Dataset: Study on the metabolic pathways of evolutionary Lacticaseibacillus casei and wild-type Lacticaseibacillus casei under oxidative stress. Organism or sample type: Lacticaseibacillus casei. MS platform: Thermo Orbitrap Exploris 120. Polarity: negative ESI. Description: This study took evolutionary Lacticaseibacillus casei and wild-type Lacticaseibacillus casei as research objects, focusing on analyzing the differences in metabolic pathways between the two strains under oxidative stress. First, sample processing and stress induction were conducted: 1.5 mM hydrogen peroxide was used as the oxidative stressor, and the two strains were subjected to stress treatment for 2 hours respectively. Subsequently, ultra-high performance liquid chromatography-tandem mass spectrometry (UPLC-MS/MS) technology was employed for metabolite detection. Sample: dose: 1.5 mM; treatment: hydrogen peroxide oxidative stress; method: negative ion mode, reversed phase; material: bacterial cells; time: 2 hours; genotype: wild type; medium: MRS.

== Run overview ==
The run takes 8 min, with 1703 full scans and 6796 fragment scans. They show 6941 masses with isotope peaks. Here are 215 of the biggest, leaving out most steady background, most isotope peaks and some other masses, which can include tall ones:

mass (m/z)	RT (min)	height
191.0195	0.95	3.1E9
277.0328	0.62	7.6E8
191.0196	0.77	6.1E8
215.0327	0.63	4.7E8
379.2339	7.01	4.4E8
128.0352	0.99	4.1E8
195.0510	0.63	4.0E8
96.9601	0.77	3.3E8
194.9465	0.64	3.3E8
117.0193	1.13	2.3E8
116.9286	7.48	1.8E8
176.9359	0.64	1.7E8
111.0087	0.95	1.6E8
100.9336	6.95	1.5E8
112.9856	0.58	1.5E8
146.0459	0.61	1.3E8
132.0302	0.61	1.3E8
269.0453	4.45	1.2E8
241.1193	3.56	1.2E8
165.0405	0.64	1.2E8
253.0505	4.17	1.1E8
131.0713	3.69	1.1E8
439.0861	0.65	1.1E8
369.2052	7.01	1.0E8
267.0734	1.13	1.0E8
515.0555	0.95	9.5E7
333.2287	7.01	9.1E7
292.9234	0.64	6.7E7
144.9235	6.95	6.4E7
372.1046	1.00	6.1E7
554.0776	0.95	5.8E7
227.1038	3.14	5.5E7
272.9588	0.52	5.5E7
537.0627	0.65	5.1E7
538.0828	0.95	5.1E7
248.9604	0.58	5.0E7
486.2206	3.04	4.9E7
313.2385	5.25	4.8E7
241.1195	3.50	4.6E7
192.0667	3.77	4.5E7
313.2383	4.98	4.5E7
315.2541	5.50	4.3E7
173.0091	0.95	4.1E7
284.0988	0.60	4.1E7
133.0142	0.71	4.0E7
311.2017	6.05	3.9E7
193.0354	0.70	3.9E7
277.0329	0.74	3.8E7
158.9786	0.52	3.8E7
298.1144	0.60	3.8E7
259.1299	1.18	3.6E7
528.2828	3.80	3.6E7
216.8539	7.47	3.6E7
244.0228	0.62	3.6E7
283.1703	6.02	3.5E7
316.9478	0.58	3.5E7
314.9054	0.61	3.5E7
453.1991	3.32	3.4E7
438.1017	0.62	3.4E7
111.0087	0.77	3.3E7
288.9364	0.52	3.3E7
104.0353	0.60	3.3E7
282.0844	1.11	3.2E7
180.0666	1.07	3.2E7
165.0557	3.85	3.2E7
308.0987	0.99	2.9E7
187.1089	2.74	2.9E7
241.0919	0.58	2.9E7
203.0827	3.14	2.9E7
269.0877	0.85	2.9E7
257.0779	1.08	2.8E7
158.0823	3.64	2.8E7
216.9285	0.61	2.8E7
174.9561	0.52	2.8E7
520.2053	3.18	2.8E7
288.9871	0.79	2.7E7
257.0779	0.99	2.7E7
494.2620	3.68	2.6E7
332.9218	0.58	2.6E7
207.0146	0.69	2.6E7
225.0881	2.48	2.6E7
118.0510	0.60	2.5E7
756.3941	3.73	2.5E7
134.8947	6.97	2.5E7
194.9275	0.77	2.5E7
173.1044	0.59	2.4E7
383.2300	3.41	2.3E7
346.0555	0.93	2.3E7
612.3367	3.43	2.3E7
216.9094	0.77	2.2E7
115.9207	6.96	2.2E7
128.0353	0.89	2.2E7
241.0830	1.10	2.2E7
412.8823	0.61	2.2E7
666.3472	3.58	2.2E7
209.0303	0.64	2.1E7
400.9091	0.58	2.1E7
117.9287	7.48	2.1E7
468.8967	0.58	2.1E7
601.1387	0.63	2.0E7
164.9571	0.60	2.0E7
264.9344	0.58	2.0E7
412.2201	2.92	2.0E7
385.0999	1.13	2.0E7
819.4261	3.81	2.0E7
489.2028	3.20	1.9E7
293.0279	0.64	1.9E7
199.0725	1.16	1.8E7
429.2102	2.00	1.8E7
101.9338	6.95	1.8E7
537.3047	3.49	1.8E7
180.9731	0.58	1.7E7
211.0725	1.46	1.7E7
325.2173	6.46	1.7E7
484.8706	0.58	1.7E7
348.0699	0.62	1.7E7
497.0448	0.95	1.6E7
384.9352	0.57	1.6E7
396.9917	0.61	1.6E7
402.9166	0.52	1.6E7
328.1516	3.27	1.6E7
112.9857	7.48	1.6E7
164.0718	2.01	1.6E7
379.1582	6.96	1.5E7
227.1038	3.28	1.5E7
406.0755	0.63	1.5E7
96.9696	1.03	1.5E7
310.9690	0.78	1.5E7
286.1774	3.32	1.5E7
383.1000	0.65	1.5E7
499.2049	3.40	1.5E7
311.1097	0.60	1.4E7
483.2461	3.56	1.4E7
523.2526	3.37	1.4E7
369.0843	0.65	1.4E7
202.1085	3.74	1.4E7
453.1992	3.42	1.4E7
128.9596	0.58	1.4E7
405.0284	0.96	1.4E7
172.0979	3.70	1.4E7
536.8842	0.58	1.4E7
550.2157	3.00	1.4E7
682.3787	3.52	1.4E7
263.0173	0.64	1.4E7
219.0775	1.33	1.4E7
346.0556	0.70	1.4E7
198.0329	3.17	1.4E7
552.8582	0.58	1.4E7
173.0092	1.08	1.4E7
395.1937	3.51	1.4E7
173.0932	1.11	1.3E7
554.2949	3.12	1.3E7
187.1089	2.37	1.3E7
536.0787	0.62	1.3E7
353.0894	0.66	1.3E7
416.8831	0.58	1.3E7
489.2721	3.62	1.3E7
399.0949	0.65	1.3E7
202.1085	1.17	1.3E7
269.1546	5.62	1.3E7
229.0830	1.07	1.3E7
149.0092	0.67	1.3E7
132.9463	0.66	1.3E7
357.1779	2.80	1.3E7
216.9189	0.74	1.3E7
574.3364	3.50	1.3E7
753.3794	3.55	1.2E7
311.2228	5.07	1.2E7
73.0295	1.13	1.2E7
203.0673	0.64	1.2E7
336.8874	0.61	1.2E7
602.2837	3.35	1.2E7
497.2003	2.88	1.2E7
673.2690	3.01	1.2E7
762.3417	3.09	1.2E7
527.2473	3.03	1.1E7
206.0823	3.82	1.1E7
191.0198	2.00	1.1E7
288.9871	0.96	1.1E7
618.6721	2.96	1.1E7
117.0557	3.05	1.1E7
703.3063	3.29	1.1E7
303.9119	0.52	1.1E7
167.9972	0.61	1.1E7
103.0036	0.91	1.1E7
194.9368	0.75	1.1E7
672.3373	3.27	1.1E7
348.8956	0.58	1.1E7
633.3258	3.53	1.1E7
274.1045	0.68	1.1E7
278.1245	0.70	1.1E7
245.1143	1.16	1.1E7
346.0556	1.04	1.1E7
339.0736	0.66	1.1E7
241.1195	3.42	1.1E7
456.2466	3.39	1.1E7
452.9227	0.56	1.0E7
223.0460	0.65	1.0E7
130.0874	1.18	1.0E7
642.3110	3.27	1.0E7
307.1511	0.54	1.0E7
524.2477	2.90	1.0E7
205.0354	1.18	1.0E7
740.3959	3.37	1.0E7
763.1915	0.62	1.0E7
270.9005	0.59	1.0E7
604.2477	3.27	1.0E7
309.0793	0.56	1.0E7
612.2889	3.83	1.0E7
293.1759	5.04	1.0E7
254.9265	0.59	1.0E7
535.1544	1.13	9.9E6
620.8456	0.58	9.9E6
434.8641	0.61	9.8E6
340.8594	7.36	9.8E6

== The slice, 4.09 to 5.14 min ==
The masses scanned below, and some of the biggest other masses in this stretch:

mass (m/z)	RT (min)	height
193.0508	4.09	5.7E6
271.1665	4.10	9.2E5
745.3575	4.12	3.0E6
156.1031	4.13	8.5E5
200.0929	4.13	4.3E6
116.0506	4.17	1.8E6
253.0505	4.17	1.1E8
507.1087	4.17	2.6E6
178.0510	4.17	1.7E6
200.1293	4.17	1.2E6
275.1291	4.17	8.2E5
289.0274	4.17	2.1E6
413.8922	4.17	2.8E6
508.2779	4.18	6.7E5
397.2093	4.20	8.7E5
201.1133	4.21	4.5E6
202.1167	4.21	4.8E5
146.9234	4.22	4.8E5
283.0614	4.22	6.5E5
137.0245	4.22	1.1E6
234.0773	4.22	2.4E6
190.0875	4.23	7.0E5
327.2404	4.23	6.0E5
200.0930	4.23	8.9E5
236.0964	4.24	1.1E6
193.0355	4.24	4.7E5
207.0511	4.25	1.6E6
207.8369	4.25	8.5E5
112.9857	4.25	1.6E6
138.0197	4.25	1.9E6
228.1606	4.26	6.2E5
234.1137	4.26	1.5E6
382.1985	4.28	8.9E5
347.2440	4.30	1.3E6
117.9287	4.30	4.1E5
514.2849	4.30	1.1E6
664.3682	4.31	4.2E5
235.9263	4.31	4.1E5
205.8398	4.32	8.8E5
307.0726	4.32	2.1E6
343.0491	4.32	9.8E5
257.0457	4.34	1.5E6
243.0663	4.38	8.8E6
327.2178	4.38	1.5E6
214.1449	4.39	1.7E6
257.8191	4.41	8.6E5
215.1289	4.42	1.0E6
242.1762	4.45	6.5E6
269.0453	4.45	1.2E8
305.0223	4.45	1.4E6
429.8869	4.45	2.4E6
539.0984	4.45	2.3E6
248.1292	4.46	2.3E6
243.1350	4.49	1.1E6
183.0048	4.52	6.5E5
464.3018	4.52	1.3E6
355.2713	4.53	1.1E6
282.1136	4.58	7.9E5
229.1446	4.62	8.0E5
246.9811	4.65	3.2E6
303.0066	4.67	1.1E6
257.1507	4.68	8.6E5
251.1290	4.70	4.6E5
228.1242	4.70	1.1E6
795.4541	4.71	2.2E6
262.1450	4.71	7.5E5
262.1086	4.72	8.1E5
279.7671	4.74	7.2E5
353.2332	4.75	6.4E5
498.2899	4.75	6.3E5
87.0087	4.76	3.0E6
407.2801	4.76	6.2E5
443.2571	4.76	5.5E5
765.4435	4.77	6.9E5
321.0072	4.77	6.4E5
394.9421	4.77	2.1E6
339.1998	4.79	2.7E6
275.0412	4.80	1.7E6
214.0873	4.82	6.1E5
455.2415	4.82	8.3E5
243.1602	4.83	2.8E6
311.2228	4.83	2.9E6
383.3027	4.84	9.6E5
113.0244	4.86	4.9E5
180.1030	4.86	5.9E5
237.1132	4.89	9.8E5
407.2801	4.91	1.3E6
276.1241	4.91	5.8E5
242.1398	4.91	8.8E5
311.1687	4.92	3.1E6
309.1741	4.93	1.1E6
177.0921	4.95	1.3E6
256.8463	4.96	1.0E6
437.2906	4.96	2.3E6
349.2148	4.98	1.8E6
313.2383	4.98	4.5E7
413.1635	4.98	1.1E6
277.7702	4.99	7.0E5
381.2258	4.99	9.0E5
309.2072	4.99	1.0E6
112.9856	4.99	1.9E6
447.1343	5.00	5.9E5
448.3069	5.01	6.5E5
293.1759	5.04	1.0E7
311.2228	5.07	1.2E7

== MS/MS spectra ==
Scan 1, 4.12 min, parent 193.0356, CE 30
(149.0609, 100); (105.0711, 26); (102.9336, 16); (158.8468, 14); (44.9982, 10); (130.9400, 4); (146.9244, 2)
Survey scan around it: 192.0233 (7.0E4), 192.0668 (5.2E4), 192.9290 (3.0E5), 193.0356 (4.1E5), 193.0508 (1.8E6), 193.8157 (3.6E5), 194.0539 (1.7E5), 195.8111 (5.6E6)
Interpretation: Tentative composition C6H9O7-. Some main peaks are unassigned, so the spectrum may be mixed. The spectrum may be mixed.

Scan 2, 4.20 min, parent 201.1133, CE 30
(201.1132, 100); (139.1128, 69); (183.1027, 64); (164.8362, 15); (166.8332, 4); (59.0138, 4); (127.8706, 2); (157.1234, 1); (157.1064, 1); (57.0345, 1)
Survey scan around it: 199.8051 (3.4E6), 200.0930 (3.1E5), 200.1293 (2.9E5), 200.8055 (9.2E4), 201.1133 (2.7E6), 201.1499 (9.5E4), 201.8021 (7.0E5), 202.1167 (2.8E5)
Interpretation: [M-H]- of Sebacic acid (C10H18O4); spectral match. O=C(O)CCCCCCCCC(=O)O Lipid shorthand: FA 10:1;O2. Isomers are not excluded.
Peak formulas, by exact mass:
  57.0345 C3H5O- loss of C7H12O3
  139.1128 C9H15O- loss of CH2O3
  157.1234 C9H17O2- loss of CO2
  183.1027 C10H15O3- loss of H2O
  201.1132 precursor

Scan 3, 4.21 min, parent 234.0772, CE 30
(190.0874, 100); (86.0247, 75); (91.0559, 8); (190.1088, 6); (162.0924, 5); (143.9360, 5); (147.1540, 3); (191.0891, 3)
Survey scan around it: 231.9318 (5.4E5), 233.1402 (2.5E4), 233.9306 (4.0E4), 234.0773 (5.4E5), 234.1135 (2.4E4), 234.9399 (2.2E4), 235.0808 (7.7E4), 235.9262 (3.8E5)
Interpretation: Ion C12H12NO4-, likely [M-H]- of C12H13NO4; structure open. (p = 0.97). Class: Carboxylic acids and derivatives.
Peak formulas, by exact mass:
  86.0247 C3H4NO2- loss of C9H8O2
  91.0559 C7H7- loss of C5H5NO4
  162.0924 C10H12NO- loss of C2O3
  190.0874 C11H12NO2- loss of CO2
Structure candidates for C12H13NO4 [M-H]-, most likely first:
  2-(2-oxopropanoylamino)-3-phenylpropanoic acid, CC(=O)C(=O)NC(Cc1ccccc1)C(=O)O, p=0.29
  2-[[(2S)-oxirane-2-carbonyl]amino]-3-phenylpropanoic acid, O=C(O)C(Cc1ccccc1)NC(=O)C1CO1, p=0.05
  2-(2-carboxyethylideneamino)-3-phenylpropanoic acid, O=C(O)CC=NC(Cc1ccccc1)C(=O)O, p=0.04
  none of these, p=0.62

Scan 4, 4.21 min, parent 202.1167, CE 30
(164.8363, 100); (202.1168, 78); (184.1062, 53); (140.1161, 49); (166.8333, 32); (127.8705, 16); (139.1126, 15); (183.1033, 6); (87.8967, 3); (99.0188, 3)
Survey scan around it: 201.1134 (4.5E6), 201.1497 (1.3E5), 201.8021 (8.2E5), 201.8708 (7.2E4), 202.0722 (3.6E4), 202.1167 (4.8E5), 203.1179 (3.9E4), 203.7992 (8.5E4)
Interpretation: The ion is C10H17O4-. What was isolated is the M+1 isotope of that ion. The spectrum may be mixed.

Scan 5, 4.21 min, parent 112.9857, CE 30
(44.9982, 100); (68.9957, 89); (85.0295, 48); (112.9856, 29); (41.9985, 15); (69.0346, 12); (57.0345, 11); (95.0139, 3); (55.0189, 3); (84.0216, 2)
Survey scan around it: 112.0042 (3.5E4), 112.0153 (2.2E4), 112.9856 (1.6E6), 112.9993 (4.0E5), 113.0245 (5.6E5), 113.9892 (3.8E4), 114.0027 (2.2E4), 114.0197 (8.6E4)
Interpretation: The ion is C2F3O2-. Some main peaks are unassigned, so the spectrum may be mixed.

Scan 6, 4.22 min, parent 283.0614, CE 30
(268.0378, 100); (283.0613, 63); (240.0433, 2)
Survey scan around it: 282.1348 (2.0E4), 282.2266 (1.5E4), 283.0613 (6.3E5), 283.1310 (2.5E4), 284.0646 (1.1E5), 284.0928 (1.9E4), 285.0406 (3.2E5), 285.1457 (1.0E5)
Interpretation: [M-H]- of C16H12O5; a weak lead is biochanin A, COc1ccc(-c2coc3cc(O)cc(O)c3c2=O)cc1 or something close to it. (p = 0.53).
Peak formulas, by exact mass:
  268.0378 C15H8O5-•
  283.0613 precursor

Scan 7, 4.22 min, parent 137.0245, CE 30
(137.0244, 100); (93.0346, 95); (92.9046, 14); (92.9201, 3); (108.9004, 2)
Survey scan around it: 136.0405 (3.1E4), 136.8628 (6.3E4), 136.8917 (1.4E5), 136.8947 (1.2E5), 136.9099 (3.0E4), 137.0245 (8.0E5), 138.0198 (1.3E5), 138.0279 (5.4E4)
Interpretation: Ion C7H5O3-, likely [M-H]- of C7H6O3; structure open. (p = 0.98).
Peak formulas, by exact mass:
  93.0346 C6H5O- loss of CO2
  137.0244 precursor
Structure candidates for C7H6O3 [M-H]-, most likely first:
  Salicylic acid, O=C(O)c1ccccc1O, p=0.36
  4-Hydroxybenzoic acid, O=C(O)c1ccc(O)cc1, p=0.20
  3-hydroxybenzoic acid, O=C(O)c1cccc(O)c1, p=0.05
  none of these, p=0.39

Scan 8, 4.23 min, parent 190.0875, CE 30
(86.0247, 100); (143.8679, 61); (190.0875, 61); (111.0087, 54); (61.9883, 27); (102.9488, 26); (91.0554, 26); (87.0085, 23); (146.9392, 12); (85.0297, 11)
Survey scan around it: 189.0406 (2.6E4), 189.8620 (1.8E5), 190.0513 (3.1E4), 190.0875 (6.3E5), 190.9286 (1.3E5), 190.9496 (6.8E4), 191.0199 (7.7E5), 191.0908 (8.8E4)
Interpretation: Appears at about the same time as scan 3, which has this ion among its fragments, so it may be a piece formed before the scan. Without that clue: The ion is C11H12NO2-. Some main peaks are unassigned, so the spectrum may be mixed.

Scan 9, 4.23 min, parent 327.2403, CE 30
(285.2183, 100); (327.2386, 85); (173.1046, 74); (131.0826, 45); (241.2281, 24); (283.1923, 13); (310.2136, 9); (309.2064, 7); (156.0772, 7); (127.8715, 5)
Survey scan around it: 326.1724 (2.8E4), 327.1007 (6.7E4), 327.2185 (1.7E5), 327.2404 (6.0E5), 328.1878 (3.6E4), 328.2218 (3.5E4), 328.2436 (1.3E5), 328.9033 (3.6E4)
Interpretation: Ion C16H31N4O3-, likely [M-H]- of C16H32N4O3; structure open. (p = 1.00).
Peak formulas, by exact mass:
  131.0826 C5H11N2O2- loss of C11H20N2O
  156.0772 C6H10N3O2- loss of C10H21NO
  173.1046 C6H13N4O2- loss of C10H18O
  241.2281 C14H29N2O- loss of C2H2N2O2
  285.2183 C15H29N2O3- loss of CH2N2
  310.2136 C16H28N3O3- loss of NH3
  327.2386 precursor
Structure candidates for C16H32N4O3 [M-H]-, most likely first:
  C10:0 N-Acyl Arginine, CCCCCCCCCC(=O)NC(CCCNC(=N)N)C(=O)O (in silico), p=0.19
  none of these, p=0.81

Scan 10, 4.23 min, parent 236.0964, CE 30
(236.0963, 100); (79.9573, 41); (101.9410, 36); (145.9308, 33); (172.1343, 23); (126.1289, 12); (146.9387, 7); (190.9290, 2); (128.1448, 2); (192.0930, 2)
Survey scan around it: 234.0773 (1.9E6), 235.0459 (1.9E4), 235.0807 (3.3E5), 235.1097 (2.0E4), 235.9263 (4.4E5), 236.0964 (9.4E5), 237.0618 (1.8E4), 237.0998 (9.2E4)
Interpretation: Ion C9H18NO4S-, likely [M-H]- of C9H19NO4S; structure open. (p = 0.75).
Peak formulas, by exact mass:
  126.1289 C8H16N- loss of CH2O4S
  128.1448 C8H18N- loss of CO4S
  172.1343 C9H18NO2- loss of O2S
  236.0963 precursor
Structure candidates for C9H19NO4S [M-H]-, most likely first:
  (dibutylamino)-oxomethanesulfonic acid, CCCCN(CCCC)C(=O)S(=O)(=O)O, p=0.45
  none of these, p=0.55

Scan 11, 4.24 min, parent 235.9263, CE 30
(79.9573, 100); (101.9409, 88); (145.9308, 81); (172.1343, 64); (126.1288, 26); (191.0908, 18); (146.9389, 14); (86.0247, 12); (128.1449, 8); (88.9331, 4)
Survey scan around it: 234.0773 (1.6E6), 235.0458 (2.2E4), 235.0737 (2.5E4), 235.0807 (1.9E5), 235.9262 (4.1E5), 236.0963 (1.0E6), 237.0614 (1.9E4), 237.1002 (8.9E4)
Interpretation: Likely inorganic or metal-containing ion. This scan alone may not settle the call. (p = 0.78) The spectrum may be mixed.

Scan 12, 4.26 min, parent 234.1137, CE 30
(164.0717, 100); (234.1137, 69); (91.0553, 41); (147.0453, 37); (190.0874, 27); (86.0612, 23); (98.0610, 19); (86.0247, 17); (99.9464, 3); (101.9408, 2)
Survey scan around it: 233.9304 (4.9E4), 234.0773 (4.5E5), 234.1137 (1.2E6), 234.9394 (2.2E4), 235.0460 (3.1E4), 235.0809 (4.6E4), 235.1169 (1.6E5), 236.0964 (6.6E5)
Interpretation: [M-H]- of C13H17NO3, probably Phe-C4:0, CCCC(=O)NC(Cc1ccccc1)C(=O)O. (p = 0.82). Class: Carboxylic acids and derivatives.
Peak formulas, by exact mass:
  86.0247 C3H4NO2- loss of C10H12O
  86.0612 C4H8NO- (*NC(=O)CCC)
  91.0553 C7H7- (*Cc1ccccc1)
  98.0610 C5H8NO- loss of C8H8O2
  147.0453 C9H7O2- (*C(Cc1ccccc1)C(=O)O)
  164.0717 C9H10NO2- (*NC(Cc1ccccc1)C(=O)O)
  190.0874 C11H12NO2- loss of C2H4O
  234.1137 precursor
Structure candidates for C13H17NO3 [M-H]-, most likely first:
  Phe-C4:0, CCCC(=O)NC(Cc1ccccc1)C(=O)O, p=0.82
  2-(2-methylpropanoylamino)-3-phenylpropanoic acid, CC(C)C(=O)NC(Cc1ccccc1)C(=O)O, p=0.10
  none of these, p=0.08

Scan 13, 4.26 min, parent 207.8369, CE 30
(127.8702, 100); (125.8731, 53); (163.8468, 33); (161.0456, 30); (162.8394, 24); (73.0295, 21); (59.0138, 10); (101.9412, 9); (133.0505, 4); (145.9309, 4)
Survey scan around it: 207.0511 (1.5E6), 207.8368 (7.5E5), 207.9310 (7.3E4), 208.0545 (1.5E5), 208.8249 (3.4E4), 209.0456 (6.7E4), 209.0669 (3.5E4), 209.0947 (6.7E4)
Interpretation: Likely inorganic or metal-containing ion. (p = 0.80) The spectrum may be mixed.

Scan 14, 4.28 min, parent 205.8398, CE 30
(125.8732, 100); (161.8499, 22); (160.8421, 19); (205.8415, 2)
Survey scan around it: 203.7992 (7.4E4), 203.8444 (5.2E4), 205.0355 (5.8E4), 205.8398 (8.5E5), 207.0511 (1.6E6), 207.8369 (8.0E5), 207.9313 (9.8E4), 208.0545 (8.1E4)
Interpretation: Likely inorganic or metal-containing ion. (p = 0.80)

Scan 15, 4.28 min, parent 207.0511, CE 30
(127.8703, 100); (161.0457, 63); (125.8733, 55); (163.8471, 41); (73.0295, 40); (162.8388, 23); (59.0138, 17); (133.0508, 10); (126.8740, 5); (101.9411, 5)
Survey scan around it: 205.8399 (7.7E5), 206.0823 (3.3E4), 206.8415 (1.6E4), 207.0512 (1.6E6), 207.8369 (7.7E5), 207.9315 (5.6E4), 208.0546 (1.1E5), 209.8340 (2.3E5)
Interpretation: The ion is C7H11O7-. Some main peaks are unassigned, so the spectrum may be mixed.

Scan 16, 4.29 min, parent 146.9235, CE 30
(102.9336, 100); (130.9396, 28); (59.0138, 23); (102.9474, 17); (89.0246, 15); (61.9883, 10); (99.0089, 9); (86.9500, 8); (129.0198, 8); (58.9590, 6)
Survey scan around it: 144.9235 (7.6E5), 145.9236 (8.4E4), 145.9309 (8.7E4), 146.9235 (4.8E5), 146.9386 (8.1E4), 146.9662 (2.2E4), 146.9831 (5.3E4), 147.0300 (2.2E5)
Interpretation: Neutral losses: CO2 to 102.9336. No confident formula. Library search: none.

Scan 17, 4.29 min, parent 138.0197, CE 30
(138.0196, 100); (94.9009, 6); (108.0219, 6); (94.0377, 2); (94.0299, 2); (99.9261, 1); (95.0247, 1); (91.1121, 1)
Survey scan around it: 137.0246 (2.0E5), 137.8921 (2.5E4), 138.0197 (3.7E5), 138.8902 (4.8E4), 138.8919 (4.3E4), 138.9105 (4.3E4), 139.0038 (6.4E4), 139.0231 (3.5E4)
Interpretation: Ion C6H4NO3-, likely [M-H]- of C6H5NO3; structure open.

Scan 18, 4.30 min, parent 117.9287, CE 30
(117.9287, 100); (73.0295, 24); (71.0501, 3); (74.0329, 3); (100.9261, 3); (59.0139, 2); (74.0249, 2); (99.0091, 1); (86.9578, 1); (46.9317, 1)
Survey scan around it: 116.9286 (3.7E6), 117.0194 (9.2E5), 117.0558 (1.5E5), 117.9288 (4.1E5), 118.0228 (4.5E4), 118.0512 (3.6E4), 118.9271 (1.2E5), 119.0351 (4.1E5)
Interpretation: No confident formula. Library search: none.

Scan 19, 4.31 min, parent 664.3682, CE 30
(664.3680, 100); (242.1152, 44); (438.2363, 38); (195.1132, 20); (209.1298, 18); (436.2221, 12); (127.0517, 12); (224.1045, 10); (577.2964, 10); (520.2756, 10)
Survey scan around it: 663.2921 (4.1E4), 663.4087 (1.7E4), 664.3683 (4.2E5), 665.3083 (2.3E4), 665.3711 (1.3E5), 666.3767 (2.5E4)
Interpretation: Tentative composition C31H50N7O9-. (p = 0.75).
Peak formulas, by exact mass:
  127.0517 C5H7N2O2-
  195.1132 C10H15N2O2-
  209.1298 C11H17N2O2-
  224.1045 C10H14N3O3-
  436.2221 C22H32N2O7-•
  438.2363 C20H32N5O6-
  664.3680 precursor

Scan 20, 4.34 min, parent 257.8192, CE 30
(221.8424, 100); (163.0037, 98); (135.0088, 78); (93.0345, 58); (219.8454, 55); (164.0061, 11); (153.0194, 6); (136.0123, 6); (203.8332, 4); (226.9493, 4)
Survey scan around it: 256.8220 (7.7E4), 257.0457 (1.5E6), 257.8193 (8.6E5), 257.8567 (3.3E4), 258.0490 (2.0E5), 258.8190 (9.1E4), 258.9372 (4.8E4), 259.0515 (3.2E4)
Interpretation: Likely inorganic or metal-containing ion. This scan alone may not settle the call. (p = 0.78) The spectrum may be mixed.

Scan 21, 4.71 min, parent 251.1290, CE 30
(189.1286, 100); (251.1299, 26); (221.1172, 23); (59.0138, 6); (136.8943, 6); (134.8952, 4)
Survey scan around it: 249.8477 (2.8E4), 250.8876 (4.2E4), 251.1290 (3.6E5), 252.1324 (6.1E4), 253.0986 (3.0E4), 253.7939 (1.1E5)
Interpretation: Ion C14H19O4-, likely [M-H]- of C14H20O4; structure open. (p = 0.90).
Peak formulas, by exact mass:
  59.0138 C2H3O2- loss of C12H16O2
  189.1286 C13H17O- loss of CH2O3
  251.1299 precursor

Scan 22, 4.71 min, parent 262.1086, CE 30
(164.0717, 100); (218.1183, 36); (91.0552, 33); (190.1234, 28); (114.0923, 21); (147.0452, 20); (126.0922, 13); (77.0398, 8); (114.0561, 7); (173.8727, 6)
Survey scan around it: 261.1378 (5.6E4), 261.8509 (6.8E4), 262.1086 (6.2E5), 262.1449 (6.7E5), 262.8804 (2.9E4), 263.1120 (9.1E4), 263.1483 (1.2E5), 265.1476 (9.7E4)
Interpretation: Ion C14H16NO4-, likely [M-H]- of C14H17NO4; structure open. (p = 0.99).
Peak formulas, by exact mass:
  77.0398 C6H5- loss of C8H11NO4
  91.0552 C7H7- loss of C7H9NO4
  114.0561 C5H8NO2- loss of C9H8O2
  114.0923 C6H12NO- loss of C8H4O3
  126.0922 C7H12NO- loss of C7H4O3
  147.0452 C9H7O2- loss of C5H9NO2
  164.0717 C9H10NO2- loss of C5H6O2
  190.1234 C12H16NO- loss of C2O3
  218.1183 C13H16NO2- loss of CO2
Structure candidates for C14H17NO4 [M-H]-, most likely first:
  2-(2-oxopentanoylamino)-3-phenylpropanoic acid, CCCC(=O)C(=O)NC(Cc1ccccc1)C(=O)O, p=0.14
  CC(C)C(=O)C(=O)NC(Cc1ccccc1)C(=O)O (in silico), p=0.06
  none of these, p=0.80

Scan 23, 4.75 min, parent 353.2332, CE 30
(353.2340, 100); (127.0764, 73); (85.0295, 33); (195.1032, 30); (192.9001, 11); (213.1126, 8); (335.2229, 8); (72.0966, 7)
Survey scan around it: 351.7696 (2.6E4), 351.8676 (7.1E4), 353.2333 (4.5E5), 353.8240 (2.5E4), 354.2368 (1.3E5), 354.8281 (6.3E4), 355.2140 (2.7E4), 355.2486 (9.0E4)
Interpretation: Tentatively the lipid FA 20:3;O3 (C20H34O5, [M-H]-). (p = 0.59).
Peak formulas, by exact mass:
  85.0295 C4H5O2-
  127.0764 C7H11O2-
  195.1032 C11H15O3- loss of C9H18O2
  213.1126 C11H17O4- loss of C9H16O
  335.2229 C20H31O4- loss of H2O
  353.2340 precursor

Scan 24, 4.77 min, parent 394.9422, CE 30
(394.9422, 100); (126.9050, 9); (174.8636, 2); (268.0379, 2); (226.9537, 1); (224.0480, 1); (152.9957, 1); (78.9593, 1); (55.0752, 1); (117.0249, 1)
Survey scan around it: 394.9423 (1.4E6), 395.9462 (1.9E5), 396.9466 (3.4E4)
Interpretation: Likely inorganic or metal-containing ion. (p = 0.80)

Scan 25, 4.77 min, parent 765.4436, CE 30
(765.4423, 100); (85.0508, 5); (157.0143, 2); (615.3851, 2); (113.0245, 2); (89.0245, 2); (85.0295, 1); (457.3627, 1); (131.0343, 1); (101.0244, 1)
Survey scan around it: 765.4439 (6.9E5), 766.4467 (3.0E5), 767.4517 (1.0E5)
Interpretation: The ion is C41H65O13-. (p = 0.98).
Peak formulas, by exact mass:
  85.0295 C4H5O2-
  89.0245 C3H5O3-
  101.0244 C4H5O3-
  113.0245 C5H5O3-
  131.0343 C5H7O4-
  157.0143 C6H5O5-
  765.4423 precursor

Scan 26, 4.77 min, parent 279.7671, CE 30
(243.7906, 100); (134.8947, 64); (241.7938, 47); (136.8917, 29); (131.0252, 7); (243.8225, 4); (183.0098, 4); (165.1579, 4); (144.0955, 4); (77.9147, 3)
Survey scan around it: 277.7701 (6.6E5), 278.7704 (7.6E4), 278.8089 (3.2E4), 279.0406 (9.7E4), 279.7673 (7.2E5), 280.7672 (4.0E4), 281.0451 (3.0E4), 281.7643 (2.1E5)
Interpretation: Likely inorganic or metal-containing ion. (p = 0.80)

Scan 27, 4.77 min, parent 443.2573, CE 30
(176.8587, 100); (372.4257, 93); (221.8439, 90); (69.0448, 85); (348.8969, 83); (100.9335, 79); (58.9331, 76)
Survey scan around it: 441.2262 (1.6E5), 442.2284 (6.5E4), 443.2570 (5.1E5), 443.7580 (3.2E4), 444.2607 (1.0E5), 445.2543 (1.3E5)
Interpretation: Tentative composition C24H40ClO5-. Another ion of the same compound would help confirm this. Some main peaks are unassigned, so the spectrum may be mixed.

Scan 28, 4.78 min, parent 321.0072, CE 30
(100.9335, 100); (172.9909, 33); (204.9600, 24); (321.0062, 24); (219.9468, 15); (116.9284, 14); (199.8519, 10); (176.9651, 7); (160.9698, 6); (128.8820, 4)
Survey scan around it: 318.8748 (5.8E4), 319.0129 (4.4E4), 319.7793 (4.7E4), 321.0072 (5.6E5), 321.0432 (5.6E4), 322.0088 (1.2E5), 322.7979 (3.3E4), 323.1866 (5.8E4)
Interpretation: Likely inorganic or metal-containing ion. (p = 0.80)

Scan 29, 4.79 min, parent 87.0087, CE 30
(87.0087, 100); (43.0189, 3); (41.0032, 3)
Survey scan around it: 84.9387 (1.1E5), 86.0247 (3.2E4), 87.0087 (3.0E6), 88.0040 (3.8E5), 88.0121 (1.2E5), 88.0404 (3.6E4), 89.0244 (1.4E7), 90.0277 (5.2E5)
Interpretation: The ion is C3H3O3-. (p = 1.00).
Peak formulas, by exact mass:
  41.0032 C2HO- loss of CH2O2
  43.0189 C2H3O- loss of CO2
  87.0087 precursor

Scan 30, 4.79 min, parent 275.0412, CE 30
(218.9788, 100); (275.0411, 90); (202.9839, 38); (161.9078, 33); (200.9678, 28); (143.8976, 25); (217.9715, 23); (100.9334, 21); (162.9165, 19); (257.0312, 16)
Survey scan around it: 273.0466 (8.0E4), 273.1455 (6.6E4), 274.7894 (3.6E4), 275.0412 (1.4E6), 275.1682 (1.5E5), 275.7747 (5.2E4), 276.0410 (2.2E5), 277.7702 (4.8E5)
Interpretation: Likely inorganic or metal-containing ion. (p = 0.80)

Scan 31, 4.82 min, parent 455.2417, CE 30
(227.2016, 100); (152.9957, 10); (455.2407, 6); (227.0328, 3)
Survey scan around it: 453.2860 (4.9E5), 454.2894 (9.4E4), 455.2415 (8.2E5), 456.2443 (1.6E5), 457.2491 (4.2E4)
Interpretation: lysophosphatidylglycerol; LPG 14:0; C20H41O9P; [M-H]-.
Peak formulas, by exact mass:
  152.9957 C3H6O5P-
  227.2016 C14H27O2-
  455.2407 precursor

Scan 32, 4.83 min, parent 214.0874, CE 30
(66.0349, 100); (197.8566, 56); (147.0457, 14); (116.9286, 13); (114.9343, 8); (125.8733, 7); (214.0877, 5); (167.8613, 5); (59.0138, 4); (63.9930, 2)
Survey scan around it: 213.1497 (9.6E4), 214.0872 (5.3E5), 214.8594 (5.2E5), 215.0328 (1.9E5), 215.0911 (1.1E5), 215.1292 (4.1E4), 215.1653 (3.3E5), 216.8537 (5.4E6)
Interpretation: Ion C13H12NO2-, likely [M-H]- of C13H13NO2; structure open. (p = 0.99).
Peak formulas, by exact mass:
  59.0138 C2H3O2- loss of C11H9N
  66.0349 C4H4N- loss of C9H8O2
  147.0457 C9H7O2- loss of C4H5N
  214.0877 precursor
Structure candidates for C13H13NO2 [M-H]-, most likely first:
  3-phenyl-2-pyrrolylpropanoic acid, O=C(O)C(Cc1ccccc1)n1cccc1, p=0.15
  3-phenyl-3-pyrrol-1-ylpropanoic acid, O=C(O)CC(c1ccccc1)n1cccc1, p=0.08
  none of these, p=0.77

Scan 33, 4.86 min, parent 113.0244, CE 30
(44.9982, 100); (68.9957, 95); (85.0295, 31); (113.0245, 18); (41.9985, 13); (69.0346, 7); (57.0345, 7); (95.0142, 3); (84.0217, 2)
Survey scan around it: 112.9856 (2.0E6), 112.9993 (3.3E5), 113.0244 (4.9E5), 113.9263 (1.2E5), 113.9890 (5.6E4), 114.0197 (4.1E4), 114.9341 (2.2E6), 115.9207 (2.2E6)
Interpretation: The ion is C5H5O3-. (p = 0.97).
Peak formulas, by exact mass:
  44.9982 CHO2- loss of C4H4O
  57.0345 C3H5O- loss of C2O2
  69.0346 C4H5O- loss of CO2
  85.0295 C4H5O2- loss of CO
  113.0245 precursor

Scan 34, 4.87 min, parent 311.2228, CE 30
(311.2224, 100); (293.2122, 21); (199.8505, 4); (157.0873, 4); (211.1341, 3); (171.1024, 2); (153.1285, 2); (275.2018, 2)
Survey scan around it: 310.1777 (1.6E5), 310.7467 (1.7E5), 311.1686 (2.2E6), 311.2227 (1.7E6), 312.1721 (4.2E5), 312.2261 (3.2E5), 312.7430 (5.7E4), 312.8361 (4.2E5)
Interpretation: The ion is C18H31O4-. (p = 1.00).
Peak formulas, by exact mass:
  153.1285 C10H17O- loss of C8H14O3
  157.0873 C8H13O3- loss of C10H18O
  171.1024 C9H15O3- loss of C9H16O
  211.1341 C12H19O3- loss of C6H12O
  275.2018 C18H27O2- loss of 2 H2O
  293.2122 C18H29O3- loss of H2O
  311.2224 precursor

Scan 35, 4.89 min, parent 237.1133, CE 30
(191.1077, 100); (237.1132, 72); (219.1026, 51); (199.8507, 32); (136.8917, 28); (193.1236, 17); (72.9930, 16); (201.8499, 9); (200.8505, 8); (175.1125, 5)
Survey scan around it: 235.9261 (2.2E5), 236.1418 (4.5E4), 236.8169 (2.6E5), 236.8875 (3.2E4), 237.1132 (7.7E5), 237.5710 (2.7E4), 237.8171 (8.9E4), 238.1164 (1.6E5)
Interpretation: The ion is C13H17O4-. (p = 1.00).
Peak formulas, by exact mass:
  72.9930 C2HO3- loss of C11H16O
  175.1125 C12H15O- loss of CH2O3
  191.1077 C12H15O2- loss of CH2O2
  193.1236 C12H17O2- loss of CO2
  219.1026 C13H15O3- loss of H2O
  237.1132 precursor

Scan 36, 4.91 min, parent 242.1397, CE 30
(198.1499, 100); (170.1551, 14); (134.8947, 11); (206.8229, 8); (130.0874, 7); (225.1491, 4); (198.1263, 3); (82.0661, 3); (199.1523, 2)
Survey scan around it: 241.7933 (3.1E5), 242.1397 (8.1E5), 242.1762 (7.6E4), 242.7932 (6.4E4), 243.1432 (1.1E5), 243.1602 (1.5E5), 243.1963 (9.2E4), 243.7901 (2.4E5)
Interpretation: Ion C12H20NO4-, likely [M-H]- of C12H21NO4; structure open. (p = 0.96).
Peak formulas, by exact mass:
  130.0874 C6H12NO2- loss of C6H8O2
  170.1551 C10H20NO- loss of C2O3
  198.1499 C11H20NO2- loss of CO2

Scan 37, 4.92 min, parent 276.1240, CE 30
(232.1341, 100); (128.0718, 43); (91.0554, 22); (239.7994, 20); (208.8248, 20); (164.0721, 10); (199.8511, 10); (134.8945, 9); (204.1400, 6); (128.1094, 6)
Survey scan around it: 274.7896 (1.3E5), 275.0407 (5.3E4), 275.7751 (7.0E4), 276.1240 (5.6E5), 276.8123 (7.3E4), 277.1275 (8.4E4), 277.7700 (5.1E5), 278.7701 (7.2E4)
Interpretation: Ion C15H18NO4-, likely [M-H]- of C15H19NO4; structure open. (p = 0.99). Class: Carboxylic acids and derivatives.
Peak formulas, by exact mass:
  91.0554 C7H7- loss of C8H11NO4
  128.0718 C6H10NO2- loss of C9H8O2
  164.0721 C9H10NO2- loss of C6H8O2
  204.1400 C13H18NO- loss of C2O3
  232.1341 C14H18NO2- loss of CO2
Structure candidates for C15H19NO4 [M-H]-, most likely first:
  CC(C)CC(=O)C(=O)NC(Cc1ccccc1)C(=O)O (in silico), p=0.14
  CCC(C)C(=O)C(=O)NC(Cc1ccccc1)C(=O)O (in silico), p=0.04
  none of these, p=0.82

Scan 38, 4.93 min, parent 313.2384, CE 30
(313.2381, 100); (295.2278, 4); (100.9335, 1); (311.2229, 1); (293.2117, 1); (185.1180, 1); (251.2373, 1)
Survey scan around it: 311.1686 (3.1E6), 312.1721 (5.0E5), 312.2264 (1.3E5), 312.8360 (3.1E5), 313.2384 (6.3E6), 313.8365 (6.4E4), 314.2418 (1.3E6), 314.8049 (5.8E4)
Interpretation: The ion is C18H33O4-. (p = 0.98).
Peak formulas, by exact mass:
  185.1180 C10H17O3- loss of C8H16O
  251.2373 C17H31O- loss of CH2O3
  295.2278 C18H31O3- loss of H2O
  313.2381 precursor

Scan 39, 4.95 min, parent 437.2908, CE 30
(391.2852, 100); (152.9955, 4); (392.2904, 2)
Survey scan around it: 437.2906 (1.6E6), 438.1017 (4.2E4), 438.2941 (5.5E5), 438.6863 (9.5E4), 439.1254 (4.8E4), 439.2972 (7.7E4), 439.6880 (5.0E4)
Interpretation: The ion is C25H41O6-. (p = 1.00). Class: Steroids and steroid derivatives.
Peak formulas, by exact mass:
  391.2852 C24H39O4- loss of CH2O2

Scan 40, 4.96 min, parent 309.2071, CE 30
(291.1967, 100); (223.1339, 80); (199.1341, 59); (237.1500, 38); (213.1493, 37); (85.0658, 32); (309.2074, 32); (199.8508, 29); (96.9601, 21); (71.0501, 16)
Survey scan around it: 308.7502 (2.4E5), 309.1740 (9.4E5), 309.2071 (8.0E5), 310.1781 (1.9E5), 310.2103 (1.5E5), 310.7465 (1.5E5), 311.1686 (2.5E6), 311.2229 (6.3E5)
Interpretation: Ion C18H29O4-, likely [M-H]- of C18H30O4; structure open. (p = 0.96).
Peak formulas, by exact mass:
  71.0501 C4H7O-
  85.0658 C5H9O-
  199.1341 C11H19O3- loss of C7H10O
  213.1493 C12H21O3- loss of C6H8O
  223.1339 C13H19O3- loss of C5H10O
  237.1500 C14H21O3- loss of C4H8O
  291.1967 C18H27O3- loss of H2O
  309.2074 precursor

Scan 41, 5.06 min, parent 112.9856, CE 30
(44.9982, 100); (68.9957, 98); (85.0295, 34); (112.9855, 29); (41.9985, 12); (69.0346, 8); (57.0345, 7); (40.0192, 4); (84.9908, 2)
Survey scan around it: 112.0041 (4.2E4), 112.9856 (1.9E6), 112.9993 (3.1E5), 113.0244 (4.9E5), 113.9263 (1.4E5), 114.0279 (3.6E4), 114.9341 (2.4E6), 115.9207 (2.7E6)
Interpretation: The ion is C2F3O2-.

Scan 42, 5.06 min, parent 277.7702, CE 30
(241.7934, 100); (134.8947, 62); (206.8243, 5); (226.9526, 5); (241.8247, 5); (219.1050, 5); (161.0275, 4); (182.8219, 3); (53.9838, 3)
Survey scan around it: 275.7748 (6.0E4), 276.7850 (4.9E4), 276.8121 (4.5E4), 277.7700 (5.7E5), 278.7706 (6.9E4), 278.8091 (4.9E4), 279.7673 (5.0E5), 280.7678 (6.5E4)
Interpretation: Likely inorganic or metal-containing ion. (p = 0.80)

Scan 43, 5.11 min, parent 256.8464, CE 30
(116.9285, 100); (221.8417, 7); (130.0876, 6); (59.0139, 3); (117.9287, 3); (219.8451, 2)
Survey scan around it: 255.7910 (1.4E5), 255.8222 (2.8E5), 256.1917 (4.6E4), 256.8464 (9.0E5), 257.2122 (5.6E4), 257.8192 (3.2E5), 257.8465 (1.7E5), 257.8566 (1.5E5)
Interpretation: Likely inorganic or metal-containing ion. (p = 0.80)

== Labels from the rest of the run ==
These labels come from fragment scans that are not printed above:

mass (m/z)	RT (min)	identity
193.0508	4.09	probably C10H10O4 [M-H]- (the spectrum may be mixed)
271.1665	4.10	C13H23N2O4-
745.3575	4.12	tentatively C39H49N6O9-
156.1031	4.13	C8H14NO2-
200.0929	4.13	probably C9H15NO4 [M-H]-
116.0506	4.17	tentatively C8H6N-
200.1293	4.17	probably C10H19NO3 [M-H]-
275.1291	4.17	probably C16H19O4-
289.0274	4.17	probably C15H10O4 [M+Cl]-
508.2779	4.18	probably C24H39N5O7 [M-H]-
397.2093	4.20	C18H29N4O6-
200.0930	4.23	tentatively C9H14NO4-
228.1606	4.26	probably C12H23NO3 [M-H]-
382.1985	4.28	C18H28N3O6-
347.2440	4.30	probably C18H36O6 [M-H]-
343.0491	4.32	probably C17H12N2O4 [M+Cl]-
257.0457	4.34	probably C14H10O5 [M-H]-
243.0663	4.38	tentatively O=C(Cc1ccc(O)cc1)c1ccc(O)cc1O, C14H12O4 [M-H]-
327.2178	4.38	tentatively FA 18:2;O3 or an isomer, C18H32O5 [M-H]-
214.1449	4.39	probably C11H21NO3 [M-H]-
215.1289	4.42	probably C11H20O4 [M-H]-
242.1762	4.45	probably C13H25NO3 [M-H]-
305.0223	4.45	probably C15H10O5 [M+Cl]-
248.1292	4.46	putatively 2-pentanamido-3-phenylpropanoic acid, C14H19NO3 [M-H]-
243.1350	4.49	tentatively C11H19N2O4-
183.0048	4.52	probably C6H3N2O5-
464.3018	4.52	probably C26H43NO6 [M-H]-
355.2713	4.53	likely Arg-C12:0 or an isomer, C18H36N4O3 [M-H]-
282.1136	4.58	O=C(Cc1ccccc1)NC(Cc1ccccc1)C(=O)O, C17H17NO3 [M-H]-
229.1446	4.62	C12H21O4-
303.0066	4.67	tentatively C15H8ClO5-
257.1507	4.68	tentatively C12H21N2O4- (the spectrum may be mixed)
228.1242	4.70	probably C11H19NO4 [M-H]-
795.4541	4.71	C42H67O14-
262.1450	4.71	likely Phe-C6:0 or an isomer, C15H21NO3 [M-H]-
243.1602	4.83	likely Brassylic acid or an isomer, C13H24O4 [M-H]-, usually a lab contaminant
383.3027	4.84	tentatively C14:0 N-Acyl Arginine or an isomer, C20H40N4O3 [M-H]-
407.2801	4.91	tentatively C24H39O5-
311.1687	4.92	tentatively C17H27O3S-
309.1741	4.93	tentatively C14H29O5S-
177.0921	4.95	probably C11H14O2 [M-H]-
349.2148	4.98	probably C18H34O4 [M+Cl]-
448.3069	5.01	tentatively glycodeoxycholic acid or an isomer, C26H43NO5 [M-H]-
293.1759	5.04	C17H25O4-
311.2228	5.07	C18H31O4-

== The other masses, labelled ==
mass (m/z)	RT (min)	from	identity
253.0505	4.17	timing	probably [M-H]- of the molecule that gives 289.0274 (C15H10O4)
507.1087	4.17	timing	probably [2M-H]- of the molecule that gives 289.0274 (C15H10O4)
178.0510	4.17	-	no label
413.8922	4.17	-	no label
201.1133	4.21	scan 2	putatively Sebacic acid, C10H18O4 [M-H]-
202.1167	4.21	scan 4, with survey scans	probably an isotope peak of 201.1133
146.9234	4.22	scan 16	no label
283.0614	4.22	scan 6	tentatively biochanin A or an isomer, C16H12O5 [M-H]-
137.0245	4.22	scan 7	probably C7H6O3 [M-H]-
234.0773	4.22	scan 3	probably C12H13NO4 [M-H]-
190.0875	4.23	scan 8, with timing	C11H12NO2-, probably an in-source fragment of the molecule that gives 234.0773 (C12H13NO4)
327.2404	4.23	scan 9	probably C16H32N4O3 [M-H]-
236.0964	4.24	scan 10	probably C9H19NO4S [M-H]-
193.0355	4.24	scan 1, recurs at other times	tentatively C6H9O7- (the spectrum may be mixed) (perhaps background, or a peak's tail)
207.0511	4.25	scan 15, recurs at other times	probably C7H11O7- (the spectrum may be mixed) (perhaps background, or a peak's tail)
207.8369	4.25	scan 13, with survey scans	probably an isotope peak of 205.8398
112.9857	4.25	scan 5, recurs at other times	probably C2F3O2- (the spectrum may be mixed) (perhaps background, or a peak's tail)
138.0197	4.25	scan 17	probably C6H5NO3 [M-H]-
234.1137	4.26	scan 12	likely Phe-C4:0, C13H17NO3 [M-H]-
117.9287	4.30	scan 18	no label
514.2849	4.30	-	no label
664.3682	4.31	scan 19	tentatively C31H50N7O9-
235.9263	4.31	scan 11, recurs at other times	probably an inorganic or metal-containing ion (perhaps background, or a peak's tail)
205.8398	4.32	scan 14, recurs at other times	probably an inorganic or metal-containing ion (perhaps background, or a peak's tail)
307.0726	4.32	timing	probably [M-H]- of the molecule that gives 343.0491 (C17H12N2O4)
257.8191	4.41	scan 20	probably an inorganic or metal-containing ion
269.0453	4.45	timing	probably [M-H]- of the molecule that gives 305.0223 (C15H10O5)
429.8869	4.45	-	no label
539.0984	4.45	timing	probably [2M-H]- of the molecule that gives 305.0223 (C15H10O5)
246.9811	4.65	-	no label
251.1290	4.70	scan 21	probably C14H20O4 [M-H]-
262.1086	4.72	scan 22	probably C14H17NO4 [M-H]-
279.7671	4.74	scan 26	probably an inorganic or metal-containing ion
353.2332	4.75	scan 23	tentatively FA 20:3;O3, C20H34O5 [M-H]-
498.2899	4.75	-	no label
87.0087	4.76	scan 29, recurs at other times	C3H3O3- (perhaps background, or a peak's tail)
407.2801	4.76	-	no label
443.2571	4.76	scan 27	tentatively C24H40ClO5- (the spectrum may be mixed)
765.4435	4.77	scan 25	C41H65O13-
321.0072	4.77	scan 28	probably an inorganic or metal-containing ion
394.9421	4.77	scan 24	probably an inorganic or metal-containing ion
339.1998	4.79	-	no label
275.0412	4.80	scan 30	probably an inorganic or metal-containing ion
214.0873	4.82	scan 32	probably C13H13NO2 [M-H]-
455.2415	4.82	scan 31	LPG 14:0, C20H41O9P [M-H]-
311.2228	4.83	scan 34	C18H31O4-
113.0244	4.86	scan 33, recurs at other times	C5H5O3- (perhaps background, or a peak's tail)
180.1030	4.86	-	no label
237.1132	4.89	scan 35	C13H17O4-
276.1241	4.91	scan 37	probably C15H19NO4 [M-H]-
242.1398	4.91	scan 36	probably C12H21NO4 [M-H]-
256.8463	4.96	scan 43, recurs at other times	probably an inorganic or metal-containing ion (perhaps background, or a peak's tail)
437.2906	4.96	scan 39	C25H41O6-
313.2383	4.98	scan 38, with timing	probably [M-H]- of the molecule that gives 349.2148 (C18H34O4)
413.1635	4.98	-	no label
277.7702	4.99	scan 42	probably an inorganic or metal-containing ion
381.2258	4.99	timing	probably [M-H+HCOONa]- of the molecule that gives 349.2148 (C18H34O4)
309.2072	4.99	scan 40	probably C18H30O4 [M-H]-
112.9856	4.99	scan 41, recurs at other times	probably C2F3O2- (perhaps background, or a peak's tail)
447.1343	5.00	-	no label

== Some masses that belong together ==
- At 4.17 min, 3 masses probably come from one molecule, C15H10O4: 289.0274 [M+Cl]-, 253.0505 [M-H]- and 507.1087 [2M-H]-.
- At 4.22 min, 2 masses probably come from one molecule, C12H13NO4: 234.0773 [M-H]- and 190.0875 fragment.
- At 4.32 min, 2 masses probably come from one molecule, C17H12N2O4: 343.0491 [M+Cl]- and 307.0726 [M-H]-.
- At 4.45 min, 3 masses probably come from one molecule, C15H10O5: 305.0223 [M+Cl]-, 269.0453 [M-H]- and 539.0984 [2M-H]-.
- At 4.98 min, 3 masses probably come from one molecule, C18H34O4: 349.2148 [M+Cl]-, 313.2383 [M-H]- and 381.2258 [M-H+HCOONa]-.